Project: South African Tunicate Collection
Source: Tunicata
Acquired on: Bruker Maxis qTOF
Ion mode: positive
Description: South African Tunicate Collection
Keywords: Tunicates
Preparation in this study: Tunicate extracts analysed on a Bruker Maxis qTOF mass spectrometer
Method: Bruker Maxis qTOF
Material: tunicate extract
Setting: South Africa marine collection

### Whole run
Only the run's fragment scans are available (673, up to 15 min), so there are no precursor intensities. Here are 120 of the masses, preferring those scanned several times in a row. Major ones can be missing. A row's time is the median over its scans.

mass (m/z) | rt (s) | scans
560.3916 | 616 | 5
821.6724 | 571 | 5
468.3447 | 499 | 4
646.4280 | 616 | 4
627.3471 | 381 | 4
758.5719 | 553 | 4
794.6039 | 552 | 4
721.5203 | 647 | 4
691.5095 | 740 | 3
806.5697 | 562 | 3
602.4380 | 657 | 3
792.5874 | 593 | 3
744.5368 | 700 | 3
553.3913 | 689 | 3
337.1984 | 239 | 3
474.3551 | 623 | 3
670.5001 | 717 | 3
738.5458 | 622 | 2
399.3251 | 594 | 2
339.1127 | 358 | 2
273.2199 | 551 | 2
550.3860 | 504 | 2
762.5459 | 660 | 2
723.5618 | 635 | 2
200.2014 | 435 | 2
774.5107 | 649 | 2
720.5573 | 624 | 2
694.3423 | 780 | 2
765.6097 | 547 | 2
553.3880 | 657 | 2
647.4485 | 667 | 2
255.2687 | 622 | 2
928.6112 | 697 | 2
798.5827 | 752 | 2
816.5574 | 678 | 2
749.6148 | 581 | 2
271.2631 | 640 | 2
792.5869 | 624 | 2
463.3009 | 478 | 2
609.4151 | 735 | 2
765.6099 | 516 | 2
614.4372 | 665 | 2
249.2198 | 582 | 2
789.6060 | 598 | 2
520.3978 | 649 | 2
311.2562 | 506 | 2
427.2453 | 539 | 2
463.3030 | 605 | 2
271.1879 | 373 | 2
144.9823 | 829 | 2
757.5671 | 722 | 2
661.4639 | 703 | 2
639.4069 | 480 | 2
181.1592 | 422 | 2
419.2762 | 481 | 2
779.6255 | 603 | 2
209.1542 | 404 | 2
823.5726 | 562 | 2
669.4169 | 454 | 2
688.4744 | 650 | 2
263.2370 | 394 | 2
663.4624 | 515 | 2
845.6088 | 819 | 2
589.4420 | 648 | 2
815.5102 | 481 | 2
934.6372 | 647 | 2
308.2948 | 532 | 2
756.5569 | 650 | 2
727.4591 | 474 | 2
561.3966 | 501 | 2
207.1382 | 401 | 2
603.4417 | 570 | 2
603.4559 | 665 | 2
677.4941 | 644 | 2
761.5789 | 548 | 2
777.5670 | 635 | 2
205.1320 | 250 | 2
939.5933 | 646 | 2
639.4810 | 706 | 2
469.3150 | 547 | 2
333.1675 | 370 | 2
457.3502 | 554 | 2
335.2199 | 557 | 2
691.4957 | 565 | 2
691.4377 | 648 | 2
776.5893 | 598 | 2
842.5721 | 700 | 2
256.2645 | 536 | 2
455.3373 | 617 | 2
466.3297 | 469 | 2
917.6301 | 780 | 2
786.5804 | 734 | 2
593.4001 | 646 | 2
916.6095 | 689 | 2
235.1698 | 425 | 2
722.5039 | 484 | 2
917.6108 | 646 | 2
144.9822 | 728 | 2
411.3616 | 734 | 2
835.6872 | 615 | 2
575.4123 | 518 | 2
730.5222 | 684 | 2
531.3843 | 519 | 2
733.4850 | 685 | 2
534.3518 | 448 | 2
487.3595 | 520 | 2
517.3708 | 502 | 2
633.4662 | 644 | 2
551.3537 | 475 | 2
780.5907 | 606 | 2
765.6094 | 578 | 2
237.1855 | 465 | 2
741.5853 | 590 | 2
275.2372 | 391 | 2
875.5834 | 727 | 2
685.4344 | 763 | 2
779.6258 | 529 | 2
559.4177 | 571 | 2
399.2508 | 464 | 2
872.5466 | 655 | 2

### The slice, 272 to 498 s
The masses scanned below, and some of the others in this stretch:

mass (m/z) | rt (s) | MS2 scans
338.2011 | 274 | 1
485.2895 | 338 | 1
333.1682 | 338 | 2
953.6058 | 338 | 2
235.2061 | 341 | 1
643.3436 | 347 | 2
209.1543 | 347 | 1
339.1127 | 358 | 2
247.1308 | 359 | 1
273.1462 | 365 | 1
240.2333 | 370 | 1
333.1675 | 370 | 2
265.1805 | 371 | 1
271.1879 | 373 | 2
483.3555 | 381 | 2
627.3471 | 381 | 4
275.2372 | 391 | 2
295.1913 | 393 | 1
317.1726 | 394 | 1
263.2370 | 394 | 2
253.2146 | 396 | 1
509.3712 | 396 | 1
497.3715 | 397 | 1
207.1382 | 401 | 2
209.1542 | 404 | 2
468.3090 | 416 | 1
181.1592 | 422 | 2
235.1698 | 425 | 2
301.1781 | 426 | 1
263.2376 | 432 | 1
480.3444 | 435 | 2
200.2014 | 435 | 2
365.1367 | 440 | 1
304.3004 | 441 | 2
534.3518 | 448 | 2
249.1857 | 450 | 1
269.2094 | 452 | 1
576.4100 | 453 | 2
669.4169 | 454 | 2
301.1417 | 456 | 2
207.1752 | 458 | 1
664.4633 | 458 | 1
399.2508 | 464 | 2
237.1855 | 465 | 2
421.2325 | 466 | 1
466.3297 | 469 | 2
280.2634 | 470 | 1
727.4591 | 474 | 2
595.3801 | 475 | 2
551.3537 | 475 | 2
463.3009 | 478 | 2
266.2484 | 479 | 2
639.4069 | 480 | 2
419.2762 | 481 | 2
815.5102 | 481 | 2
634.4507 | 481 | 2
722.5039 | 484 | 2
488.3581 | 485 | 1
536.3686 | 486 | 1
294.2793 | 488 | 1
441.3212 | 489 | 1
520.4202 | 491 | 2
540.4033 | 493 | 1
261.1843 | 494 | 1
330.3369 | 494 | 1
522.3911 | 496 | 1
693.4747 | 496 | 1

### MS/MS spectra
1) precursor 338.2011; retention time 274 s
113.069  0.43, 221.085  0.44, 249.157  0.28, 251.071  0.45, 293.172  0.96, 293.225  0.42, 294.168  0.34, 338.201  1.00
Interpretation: Ion formula probably C15H25N6O3+. The selected precursor is its M+1 isotope peak.

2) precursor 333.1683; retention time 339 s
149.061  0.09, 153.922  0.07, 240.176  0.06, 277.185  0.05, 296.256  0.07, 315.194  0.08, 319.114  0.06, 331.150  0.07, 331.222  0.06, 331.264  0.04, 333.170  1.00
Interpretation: Ion formula probably C17H26NaO5+. A better scan would help confirm this.

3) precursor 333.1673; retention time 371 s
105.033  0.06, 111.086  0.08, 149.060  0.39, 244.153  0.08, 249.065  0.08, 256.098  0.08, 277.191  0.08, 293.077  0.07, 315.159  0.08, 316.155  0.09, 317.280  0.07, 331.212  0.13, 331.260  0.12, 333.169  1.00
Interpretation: Ion formula probably C17H26NaO5+. A better scan would help confirm this.

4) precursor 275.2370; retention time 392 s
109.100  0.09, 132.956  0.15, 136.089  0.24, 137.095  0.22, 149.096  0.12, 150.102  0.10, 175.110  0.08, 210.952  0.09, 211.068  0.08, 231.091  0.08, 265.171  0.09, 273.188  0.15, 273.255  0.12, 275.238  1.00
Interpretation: Ion formula probably C19H31O+. A better scan would help confirm this.

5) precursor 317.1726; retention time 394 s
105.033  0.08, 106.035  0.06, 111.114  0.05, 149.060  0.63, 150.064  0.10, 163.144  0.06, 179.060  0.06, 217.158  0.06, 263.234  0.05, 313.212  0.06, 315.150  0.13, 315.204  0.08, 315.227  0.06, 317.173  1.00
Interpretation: Ion formula C17H26NaO4+; adduct and structure open. Another ion of the same compound would help confirm this.
Annotated peaks: 317.173 = C17H26NaO4+ (precursor); 149.060 = C9H9O2+; 105.033 = C7H5O+

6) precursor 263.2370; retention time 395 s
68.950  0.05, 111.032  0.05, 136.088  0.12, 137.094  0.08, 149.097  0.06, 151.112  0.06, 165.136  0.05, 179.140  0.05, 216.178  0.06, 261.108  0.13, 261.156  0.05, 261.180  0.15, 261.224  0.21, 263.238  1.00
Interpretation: Ion formula probably C18H31O+.

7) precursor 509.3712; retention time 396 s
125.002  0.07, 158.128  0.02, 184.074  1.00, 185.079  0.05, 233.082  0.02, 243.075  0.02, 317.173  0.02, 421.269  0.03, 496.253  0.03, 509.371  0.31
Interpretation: Tentatively the lipid SM 20:0;O2 (C25H53N2O6P, [M+H]+).

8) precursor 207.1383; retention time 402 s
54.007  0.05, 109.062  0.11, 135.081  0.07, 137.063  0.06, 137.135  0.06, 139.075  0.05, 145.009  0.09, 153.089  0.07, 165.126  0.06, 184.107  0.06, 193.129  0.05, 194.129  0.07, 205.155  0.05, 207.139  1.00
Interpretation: Ion formula probably C13H19O2+. A better scan would help confirm this.

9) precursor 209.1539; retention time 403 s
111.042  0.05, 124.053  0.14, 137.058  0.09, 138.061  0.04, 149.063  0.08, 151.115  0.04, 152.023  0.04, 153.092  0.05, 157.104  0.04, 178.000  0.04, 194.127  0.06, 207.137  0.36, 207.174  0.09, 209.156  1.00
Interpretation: Ion formula probably C13H21O2+.

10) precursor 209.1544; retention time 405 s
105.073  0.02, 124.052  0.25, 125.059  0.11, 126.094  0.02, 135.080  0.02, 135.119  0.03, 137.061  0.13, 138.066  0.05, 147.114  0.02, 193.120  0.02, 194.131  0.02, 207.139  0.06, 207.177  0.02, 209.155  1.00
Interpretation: C13H21O2+; most likely C13H20O2 as [M+H]+. No structure assigned.
Annotated peaks: 209.155 = C13H21O2+ (precursor); 137.061 = C8H9O2+; 135.080 = C9H11O+; 125.059 = C7H9O2+

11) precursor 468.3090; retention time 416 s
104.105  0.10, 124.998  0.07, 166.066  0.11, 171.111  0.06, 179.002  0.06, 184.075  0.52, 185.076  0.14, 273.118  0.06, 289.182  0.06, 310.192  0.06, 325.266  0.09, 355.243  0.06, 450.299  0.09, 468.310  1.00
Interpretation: Ion formula C22H47NO7P+; adduct and structure open.
Annotated peaks: 468.310 = C22H47NO7P+ (precursor); 450.299 = C22H45NO6P+; 355.243 = C20H36O3P+; 166.066 = C12H8N+

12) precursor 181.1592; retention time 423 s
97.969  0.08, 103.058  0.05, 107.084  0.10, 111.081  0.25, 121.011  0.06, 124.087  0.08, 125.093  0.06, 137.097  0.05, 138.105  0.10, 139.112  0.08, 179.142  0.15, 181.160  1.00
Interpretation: Ion formula probably C12H21O+.

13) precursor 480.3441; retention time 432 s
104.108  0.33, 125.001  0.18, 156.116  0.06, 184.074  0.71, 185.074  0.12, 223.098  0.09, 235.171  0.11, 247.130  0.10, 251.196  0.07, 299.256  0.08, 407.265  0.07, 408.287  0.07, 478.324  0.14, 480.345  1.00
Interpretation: C24H51NO6P+; most likely C24H50NO6P as [M+H]+. No structure assigned.
Annotated peaks: 480.345 = C24H51NO6P+ (precursor); 408.287 = C20H43NO5P+; 235.171 = C15H23O2+; 125.001 = C2H6O4P+; 104.108 = C5H14NO+

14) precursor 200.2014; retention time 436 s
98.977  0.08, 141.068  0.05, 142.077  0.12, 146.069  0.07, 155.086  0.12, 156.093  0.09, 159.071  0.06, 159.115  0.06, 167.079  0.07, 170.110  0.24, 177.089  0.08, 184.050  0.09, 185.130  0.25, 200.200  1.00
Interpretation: Ion formula probably C12H26NO+. A better scan would help confirm this.

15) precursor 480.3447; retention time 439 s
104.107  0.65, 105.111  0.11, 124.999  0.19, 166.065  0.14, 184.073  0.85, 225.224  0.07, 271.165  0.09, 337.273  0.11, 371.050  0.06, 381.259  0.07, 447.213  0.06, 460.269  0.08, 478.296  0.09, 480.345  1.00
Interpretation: Probably LPC O-16:1, C24H50NO6P, as [M+H]+.
Annotated peaks: 480.345 = C24H51NO6P+ (precursor); 381.259 = C22H38O3P+; 337.273 = C21H37O3+; 124.999 = C2H6O4P+; 104.107 = C5H14NO+

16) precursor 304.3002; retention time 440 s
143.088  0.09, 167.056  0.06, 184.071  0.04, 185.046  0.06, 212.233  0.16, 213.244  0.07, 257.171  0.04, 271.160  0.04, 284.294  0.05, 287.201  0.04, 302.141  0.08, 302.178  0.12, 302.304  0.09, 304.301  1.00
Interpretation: Ion formula probably C21H38N+.

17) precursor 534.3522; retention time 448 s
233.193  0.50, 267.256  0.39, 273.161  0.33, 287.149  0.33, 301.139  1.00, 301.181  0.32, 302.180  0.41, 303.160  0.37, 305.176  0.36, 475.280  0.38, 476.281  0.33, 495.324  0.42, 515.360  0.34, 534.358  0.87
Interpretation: Ion formula probably C25H54NNaO7P+. Another ion of the same compound would help confirm this.

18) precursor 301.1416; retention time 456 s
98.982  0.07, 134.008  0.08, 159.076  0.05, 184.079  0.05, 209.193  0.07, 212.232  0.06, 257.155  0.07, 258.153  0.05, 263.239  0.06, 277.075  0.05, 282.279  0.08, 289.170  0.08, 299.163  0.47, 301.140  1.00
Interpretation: Ion formula probably C16H22NaO4+. A better scan would help confirm this.

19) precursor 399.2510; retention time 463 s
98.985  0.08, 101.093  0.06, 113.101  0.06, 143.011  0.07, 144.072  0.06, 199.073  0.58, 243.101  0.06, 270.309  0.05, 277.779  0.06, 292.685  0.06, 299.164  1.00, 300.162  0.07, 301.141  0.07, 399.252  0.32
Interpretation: Likely Tri(butoxyethyl)phosphate, CCCCOCCOP(=O)(OCCOCCCC)OCCOCCCC (C18H39O7P, [M+H]+).
Possible structures for C18H39O7P [M+H]+ (probability): Tri(butoxyethyl)phosphate, CCCCOCCOP(=O)(OCCOCCCC)OCCOCCCC 0.86; not listed 0.14
Annotated peaks: 399.252 = C18H40O7P+ (precursor); 301.141 = C11H26O7P+; 299.164 = C12H28O6P+; 243.101 = C8H20O6P+; 199.073 = C6H16O5P+; 143.011 = C2H8O5P+; 98.985 = H4O4P+

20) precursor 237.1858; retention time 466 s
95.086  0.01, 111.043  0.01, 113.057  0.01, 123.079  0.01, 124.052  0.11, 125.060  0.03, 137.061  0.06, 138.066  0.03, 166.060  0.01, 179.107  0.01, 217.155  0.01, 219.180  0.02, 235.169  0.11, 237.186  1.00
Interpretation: C15H25O2+; most likely C15H24O2 as [M+H]+. No structure assigned.
Possible structures for C15H24O2 [M+H]+ (probability): CCCCCCCCCc1cc(=O)cc(C)o1 (in silico) 0.05; 4-methyl-6-nonylpyran-2-one, CCCCCCCCCc1cc(C)cc(=O)o1 0.05; not listed 0.90
Annotated peaks: 237.186 = C15H25O2+ (precursor); 179.107 = C11H15O2+; 137.061 = C8H9O2+; 125.060 = C7H9O2+; 123.079 = C8H11O+; 95.086 = C7H11+

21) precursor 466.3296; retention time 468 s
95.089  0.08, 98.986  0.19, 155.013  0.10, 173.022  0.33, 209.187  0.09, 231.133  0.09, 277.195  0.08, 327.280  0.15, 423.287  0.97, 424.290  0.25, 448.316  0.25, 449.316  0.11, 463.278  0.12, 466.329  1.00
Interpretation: Ion formula probably C23H49NO6P+.
Annotated peaks: 466.329 = C23H49NO6P+ (precursor); 448.316 = C23H47NO5P+; 423.287 = C21H44O6P+; 277.195 = C14H30O3P+; 173.022 = C3H10O6P+

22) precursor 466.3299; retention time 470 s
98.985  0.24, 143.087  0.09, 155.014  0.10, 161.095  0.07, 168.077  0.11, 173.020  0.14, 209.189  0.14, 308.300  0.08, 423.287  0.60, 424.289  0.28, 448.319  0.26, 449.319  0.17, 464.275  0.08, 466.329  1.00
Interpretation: Precursor loses H2O to 448.319. Fragments with one fitting formula: 143.087 C11H11+.

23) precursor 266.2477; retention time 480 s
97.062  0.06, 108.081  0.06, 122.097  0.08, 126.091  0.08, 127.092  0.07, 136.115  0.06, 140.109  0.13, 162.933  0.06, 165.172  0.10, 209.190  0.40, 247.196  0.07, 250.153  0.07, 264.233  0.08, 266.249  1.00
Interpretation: Ion formula probably C17H32NO+.

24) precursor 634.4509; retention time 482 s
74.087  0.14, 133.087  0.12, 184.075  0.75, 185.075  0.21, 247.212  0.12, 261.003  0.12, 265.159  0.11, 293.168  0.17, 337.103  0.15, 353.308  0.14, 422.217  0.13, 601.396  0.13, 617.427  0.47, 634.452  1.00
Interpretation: Precursor loses NH3 to 617.427.

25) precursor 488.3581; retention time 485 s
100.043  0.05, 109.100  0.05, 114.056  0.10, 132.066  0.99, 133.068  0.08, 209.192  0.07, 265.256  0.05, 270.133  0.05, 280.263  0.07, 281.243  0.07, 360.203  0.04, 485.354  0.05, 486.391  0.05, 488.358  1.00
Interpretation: Fragments with one fitting formula: 132.066 C5H10NO3+, 114.056 C5H8NO2+.

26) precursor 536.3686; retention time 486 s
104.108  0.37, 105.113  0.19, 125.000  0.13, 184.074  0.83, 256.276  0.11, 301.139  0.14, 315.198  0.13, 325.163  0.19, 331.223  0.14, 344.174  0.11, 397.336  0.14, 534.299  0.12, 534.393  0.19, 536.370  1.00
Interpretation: LPC 19:1, C27H54NO7P, [M+H]+; lysophosphatidylcholine by its class-specific fragments.
Annotated peaks: 536.370 = C27H55NO7P+ (precursor); 125.000 = C2H6O4P+; 104.108 = C5H14NO+

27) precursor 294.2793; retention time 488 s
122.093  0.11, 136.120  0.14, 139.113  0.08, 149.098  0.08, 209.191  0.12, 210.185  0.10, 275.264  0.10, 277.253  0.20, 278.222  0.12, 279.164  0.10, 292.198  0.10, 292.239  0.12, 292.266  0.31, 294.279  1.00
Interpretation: Ion formula probably C19H36NO+.

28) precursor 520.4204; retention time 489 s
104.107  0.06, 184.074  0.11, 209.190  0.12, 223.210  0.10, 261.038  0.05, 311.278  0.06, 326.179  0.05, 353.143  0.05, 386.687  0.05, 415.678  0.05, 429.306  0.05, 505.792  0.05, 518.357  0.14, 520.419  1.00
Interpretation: Fragments with one fitting formula: 104.107 C5H14NO+. Possible markers: 104.107 (choline).

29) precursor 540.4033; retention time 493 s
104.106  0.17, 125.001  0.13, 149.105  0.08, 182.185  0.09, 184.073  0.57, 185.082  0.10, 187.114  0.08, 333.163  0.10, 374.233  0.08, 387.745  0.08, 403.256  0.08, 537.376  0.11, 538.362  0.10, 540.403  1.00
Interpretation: Ion formula probably C27H59NO7P+. Another ion of the same compound would help confirm this.
Annotated peaks: 540.403 = C27H59NO7P+ (precursor); 374.233 = C15H37NO7P+; 185.082 = C9H13O4+; 125.001 = C2H6O4P+

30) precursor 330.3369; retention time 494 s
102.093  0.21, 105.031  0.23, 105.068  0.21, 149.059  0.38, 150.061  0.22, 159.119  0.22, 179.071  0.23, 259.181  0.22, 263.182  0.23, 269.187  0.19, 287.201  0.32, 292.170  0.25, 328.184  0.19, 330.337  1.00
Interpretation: Ion formula probably C20H44NO2+. Some main peaks are unassigned, so the spectrum may be mixed.

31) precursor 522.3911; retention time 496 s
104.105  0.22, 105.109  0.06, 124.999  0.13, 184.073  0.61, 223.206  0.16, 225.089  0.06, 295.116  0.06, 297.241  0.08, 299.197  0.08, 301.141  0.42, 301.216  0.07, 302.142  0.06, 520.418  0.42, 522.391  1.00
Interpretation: Ion formula probably C27H57NO6P+.

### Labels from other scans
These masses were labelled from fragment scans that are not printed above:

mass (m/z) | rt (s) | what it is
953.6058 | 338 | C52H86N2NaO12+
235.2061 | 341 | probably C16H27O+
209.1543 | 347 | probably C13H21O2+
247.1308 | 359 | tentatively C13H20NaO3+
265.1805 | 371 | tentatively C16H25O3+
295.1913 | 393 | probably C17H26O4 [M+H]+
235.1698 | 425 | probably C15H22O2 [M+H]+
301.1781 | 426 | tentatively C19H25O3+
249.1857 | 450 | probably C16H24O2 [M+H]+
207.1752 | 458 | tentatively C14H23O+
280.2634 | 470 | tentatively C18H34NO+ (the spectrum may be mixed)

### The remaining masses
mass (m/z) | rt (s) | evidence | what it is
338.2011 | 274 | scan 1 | perhaps an isotope peak of C15H25N6O3+
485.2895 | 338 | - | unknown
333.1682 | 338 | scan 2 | tentatively C17H26NaO5+
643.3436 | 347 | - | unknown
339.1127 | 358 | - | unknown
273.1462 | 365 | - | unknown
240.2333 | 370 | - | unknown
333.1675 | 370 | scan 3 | tentatively C17H26NaO5+
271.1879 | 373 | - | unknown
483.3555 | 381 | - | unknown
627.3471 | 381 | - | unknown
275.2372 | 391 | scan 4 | tentatively C19H31O+
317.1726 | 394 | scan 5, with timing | probably [M+Na]+ of the molecule that gives 295.1913 (C17H26O4)
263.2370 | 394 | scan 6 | tentatively C18H31O+
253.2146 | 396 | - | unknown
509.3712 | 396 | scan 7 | tentatively SM 20:0;O2, C25H53N2O6P [M+H]+
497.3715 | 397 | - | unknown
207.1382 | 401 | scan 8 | tentatively C13H19O2+
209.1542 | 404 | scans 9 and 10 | probably C13H20O2 [M+H]+
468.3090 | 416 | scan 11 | C22H47NO7P+
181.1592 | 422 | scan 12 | tentatively C12H21O+
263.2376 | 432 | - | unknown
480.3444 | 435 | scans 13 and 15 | likely LPC O-16:1, C24H50NO6P [M+H]+
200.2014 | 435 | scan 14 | tentatively C12H26NO+
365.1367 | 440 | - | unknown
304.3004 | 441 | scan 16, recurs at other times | tentatively C21H38N+ (perhaps background, or a peak's tail)
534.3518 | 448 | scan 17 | tentatively C25H54NNaO7P+
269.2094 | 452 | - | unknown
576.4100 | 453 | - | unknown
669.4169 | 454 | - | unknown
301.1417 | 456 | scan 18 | tentatively C16H22NaO4+
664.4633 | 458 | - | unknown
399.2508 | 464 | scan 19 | likely Tri(butoxyethyl)phosphate, C18H39O7P [M+H]+, usually a lab contaminant
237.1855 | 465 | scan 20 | probably C15H24O2 [M+H]+
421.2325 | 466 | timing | probably [M+Na]+ of the molecule that gives 399.2508 (likely Tri(butoxyethyl)phosphate), usually a lab contaminant
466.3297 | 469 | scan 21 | tentatively C23H49NO6P+
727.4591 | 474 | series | likely a PEG-type polymer or detergent, in a series 44.026 Da apart in neutral mass
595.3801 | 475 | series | likely a PEG-type polymer or detergent, in a series 44.026 Da apart in neutral mass
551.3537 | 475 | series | likely a PEG-type polymer or detergent, in a series 44.026 Da apart in neutral mass
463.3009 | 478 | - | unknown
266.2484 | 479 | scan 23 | tentatively C17H32NO+
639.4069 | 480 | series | likely a PEG-type polymer or detergent, in a series 44.026 Da apart in neutral mass
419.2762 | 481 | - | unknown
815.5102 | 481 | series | likely a PEG-type polymer or detergent, in a series 44.026 Da apart in neutral mass
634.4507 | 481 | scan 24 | unknown
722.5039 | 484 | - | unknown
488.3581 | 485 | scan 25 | unknown
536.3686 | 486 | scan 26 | LPC 19:1, C27H54NO7P [M+H]+
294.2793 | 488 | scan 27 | tentatively C19H36NO+
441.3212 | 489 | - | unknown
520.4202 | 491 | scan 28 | unknown
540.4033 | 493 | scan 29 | tentatively C27H59NO7P+
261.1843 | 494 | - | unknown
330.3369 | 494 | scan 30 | tentatively C20H44NO2+ (the spectrum may be mixed)
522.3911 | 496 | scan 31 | tentatively C27H57NO6P+
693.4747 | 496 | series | likely a PEG-type polymer or detergent, in a series 44.026 Da apart in neutral mass

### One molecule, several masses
- At 393 s, 2 masses probably come from one molecule, C17H26O4: 295.1913 [M+H]+ and 317.1726 [M+Na]+.
- At 464 s, 2 masses probably come from one molecule, likely Tri(butoxyethyl)phosphate (C18H39O7P), usually a lab contaminant: 399.2508 [M+H]+ and 421.2325 [M+Na]+.